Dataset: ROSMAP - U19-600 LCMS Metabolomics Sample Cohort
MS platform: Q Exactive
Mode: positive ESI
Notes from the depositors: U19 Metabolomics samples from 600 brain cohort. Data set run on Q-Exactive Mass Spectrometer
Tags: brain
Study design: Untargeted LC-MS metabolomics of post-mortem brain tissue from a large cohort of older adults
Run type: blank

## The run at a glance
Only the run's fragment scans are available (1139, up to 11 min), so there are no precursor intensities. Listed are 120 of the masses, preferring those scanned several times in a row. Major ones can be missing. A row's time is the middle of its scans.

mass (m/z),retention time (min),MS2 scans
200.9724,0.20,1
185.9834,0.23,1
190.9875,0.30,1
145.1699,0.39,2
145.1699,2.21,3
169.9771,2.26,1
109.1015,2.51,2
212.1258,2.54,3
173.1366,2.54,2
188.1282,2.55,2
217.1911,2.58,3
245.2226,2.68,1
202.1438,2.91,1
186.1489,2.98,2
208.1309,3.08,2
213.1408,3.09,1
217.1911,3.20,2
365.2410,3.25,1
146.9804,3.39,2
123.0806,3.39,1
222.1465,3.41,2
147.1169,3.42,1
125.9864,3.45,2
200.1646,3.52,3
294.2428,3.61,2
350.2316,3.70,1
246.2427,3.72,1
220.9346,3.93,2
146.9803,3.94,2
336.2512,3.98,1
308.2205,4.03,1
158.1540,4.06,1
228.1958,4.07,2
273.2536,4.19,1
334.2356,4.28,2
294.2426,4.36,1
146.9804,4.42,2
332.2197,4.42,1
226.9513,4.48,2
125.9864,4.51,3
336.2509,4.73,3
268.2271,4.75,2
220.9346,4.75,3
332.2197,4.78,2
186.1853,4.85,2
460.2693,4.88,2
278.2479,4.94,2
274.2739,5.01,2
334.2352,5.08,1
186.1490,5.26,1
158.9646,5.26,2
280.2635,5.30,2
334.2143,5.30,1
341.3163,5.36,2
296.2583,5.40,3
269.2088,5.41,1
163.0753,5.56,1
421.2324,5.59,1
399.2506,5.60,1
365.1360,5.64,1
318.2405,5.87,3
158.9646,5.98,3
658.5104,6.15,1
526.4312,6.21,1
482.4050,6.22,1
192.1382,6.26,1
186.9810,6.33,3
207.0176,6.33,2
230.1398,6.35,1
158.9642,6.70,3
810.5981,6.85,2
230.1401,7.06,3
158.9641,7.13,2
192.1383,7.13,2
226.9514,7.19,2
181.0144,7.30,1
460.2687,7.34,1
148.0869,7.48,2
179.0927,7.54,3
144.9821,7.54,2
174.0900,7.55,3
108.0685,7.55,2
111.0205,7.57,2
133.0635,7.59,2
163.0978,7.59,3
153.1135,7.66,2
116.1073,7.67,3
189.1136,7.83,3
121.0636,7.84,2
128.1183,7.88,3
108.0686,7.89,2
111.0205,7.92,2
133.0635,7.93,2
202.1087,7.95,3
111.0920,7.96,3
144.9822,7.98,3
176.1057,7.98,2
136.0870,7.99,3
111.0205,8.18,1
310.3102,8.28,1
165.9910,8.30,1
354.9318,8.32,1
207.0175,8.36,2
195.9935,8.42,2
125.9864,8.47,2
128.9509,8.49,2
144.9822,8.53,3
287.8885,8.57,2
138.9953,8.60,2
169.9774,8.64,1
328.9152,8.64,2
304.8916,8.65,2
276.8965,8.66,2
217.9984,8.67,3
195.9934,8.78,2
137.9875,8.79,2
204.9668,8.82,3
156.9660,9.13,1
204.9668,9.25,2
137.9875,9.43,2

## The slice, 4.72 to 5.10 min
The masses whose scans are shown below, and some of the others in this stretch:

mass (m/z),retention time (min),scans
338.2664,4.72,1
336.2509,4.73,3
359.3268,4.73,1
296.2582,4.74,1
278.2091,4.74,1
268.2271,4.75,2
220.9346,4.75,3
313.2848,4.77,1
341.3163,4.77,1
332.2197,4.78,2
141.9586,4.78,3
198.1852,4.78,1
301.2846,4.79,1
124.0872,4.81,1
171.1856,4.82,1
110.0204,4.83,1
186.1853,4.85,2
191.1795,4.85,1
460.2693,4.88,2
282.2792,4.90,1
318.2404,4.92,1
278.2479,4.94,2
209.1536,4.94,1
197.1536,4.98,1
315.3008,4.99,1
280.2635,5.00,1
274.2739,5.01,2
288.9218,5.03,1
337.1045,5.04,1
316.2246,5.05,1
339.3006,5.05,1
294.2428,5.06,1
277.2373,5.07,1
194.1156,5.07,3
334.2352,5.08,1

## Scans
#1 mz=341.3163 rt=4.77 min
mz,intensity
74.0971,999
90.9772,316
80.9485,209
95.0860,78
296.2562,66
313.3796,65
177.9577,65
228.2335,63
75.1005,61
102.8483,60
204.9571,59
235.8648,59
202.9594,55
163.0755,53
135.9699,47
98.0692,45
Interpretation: Tentative composition C20H41N2O2+.
Annotated peaks:
- 74.0971 C4H12N+
- 95.0860 C7H11+
- 228.2335 C14H30NO+
Chance of each structure for C20H40N2O2 [M+H]+:
- N,N,N',N'-tetraethyldodecanediamide, CCN(CC)C(=O)CCCCCCCCCCC(=O)N(CC)CC (41%)
- other (59%)

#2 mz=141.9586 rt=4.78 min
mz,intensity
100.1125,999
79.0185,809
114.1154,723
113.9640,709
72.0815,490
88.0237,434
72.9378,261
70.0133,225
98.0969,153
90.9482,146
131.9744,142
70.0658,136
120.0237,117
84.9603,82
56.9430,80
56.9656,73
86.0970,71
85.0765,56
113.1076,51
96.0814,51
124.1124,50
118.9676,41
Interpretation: Likely iron adduct ion: FeC3H4NO2+. This scan alone may not settle the call.

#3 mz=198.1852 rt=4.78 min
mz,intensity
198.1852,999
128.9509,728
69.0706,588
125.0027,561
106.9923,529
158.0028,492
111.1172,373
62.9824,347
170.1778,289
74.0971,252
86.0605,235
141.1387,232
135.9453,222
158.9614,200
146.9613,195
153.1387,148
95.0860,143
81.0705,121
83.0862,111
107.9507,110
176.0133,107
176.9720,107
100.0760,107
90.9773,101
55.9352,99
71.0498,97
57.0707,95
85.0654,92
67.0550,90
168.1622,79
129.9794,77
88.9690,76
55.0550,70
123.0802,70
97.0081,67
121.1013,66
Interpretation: Likely inorganic or metal-containing ion. This scan alone may not settle the call.

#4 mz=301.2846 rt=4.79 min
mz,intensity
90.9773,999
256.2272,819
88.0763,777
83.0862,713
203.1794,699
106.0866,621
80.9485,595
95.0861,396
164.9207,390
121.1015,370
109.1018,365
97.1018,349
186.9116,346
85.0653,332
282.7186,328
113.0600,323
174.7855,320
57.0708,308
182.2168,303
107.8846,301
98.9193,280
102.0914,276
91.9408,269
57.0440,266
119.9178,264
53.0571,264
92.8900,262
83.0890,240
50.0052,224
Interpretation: Tentative composition C17H37N2O2+. This scan alone may not settle the call. Much of the strong signal is not assigned to this ion.

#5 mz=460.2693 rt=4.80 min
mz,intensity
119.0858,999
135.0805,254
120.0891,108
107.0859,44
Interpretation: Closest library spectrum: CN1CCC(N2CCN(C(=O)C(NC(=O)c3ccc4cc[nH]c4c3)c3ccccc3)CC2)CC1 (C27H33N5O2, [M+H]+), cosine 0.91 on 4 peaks; too weak to name it. Formula candidates: C26H38NO6+, score 0.79. If C26H38NO6+: fragments: 135.0805 C9H11O+, 119.0858 C9H11+, 107.0859 C8H11+.

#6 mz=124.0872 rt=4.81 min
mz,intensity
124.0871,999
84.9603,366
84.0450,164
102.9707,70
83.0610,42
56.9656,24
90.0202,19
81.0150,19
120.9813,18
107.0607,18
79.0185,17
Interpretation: Tentative composition C6H10N3+. This scan alone may not settle the call.

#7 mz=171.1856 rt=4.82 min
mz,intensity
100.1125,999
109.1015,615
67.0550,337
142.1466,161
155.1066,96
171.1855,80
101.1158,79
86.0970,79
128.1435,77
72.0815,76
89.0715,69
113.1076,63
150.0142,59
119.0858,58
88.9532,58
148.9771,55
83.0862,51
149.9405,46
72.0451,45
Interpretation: Likely formula C10H22N2 ([M+H]+, ion C10H23N2+).
Annotated peaks:
- 67.0550 C5H7+
- 72.0815 C4H10N+ (loss of C6H13N)
- 83.0862 C6H11+ (loss of C4H12N2)
- 86.0970 C5H12N+ (loss of C5H11N)
- 100.1125 C6H14N+ (loss of C4H9N)
- 113.1076 C6H13N2+ (loss of C4H10)
- 128.1435 C8H18N+ (loss of C2H5N)
- 171.1855 precursor

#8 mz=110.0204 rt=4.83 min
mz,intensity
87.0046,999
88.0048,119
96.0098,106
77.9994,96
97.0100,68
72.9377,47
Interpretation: Likely inorganic or metal-containing ion. This scan alone may not settle the call.

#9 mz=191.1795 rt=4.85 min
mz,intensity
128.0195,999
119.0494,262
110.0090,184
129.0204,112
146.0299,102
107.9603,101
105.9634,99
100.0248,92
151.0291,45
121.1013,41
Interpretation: Tentative composition C14H23+. This scan alone may not settle the call. Much of the strong signal is not assigned to this ion.

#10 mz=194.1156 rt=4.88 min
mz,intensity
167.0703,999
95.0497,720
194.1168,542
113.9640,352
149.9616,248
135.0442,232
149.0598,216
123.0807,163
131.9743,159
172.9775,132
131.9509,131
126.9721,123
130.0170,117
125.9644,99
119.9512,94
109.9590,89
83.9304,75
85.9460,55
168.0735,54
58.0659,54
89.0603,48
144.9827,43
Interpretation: Likely inorganic or metal-containing ion. This scan alone may not settle the call.

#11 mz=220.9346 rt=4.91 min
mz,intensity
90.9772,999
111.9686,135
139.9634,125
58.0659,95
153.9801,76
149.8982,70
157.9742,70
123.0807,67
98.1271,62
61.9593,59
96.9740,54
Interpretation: Likely inorganic or metal-containing ion.

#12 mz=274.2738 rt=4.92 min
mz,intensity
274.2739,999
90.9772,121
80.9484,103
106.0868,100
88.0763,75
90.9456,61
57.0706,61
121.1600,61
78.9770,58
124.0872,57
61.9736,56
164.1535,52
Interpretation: Tentative composition C16H36NO2+.

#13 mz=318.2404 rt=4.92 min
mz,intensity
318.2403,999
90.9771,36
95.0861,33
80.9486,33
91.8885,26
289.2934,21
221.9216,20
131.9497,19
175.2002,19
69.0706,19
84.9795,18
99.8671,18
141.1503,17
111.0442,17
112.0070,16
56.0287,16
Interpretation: Tentative composition C18H33NNaO2+. Another ion of the same compound would help confirm this.

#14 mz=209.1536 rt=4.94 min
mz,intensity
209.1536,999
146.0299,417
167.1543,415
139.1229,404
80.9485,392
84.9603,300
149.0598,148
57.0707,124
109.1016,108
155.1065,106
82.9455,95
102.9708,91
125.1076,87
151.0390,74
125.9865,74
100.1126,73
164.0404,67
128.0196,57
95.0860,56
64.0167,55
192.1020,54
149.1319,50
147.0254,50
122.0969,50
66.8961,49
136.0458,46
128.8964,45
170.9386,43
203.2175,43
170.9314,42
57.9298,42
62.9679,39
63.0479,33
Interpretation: The ion is C13H21O2+. This scan alone may not settle the call. Much of the strong signal is not assigned to this ion.

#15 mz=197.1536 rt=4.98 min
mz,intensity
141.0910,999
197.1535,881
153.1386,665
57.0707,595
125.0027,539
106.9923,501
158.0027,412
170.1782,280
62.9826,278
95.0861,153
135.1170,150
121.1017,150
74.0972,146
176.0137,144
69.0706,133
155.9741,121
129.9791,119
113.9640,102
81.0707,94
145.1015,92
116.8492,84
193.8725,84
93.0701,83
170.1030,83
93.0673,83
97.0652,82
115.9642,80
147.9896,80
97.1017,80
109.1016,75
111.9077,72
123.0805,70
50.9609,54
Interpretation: Tentative composition C12H21O2+. Much of the strong signal is not assigned to this ion.

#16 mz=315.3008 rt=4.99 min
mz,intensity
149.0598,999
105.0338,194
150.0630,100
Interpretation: Tentative composition C18H39N2O2+. The call may need more than this one scan.

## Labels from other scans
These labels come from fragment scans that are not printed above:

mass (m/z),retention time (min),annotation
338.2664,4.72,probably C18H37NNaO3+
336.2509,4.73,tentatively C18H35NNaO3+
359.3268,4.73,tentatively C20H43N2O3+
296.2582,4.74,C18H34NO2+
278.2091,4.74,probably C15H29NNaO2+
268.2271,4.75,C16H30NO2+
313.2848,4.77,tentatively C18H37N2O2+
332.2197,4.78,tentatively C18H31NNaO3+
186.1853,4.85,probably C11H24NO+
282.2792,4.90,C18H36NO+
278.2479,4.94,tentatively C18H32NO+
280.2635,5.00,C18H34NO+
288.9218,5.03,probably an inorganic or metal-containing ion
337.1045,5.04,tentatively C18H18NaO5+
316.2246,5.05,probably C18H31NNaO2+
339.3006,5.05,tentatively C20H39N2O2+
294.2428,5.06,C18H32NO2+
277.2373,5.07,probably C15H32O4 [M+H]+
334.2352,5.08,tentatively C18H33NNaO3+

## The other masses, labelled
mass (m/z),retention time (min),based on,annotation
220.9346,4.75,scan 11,probably an inorganic or metal-containing ion
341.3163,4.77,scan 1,tentatively C20H41N2O2+
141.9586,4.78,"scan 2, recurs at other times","probably an iron adduct ion (perhaps background, or a peak's tail)"
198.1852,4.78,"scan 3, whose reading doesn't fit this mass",unassigned
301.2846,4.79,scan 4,tentatively C17H37N2O2+ (the spectrum may be mixed)
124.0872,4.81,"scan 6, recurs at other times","tentatively C6H10N3+ (perhaps background, or a peak's tail)"
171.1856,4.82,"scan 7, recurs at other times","probably C10H22N2 [M+H]+ (perhaps background, or a peak's tail)"
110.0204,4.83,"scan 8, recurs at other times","probably an inorganic or metal-containing ion (perhaps background, or a peak's tail)"
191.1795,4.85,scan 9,tentatively C14H23+ (the spectrum may be mixed)
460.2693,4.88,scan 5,unassigned
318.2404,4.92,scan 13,tentatively C18H33NNaO2+
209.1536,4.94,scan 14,probably C13H21O2+ (the spectrum may be mixed)
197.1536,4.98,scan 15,tentatively C12H21O2+ (the spectrum may be mixed)
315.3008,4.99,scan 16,tentatively C18H39N2O2+
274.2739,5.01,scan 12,tentatively C16H36NO2+
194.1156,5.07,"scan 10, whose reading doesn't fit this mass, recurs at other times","unassigned (perhaps background, or a peak's tail)"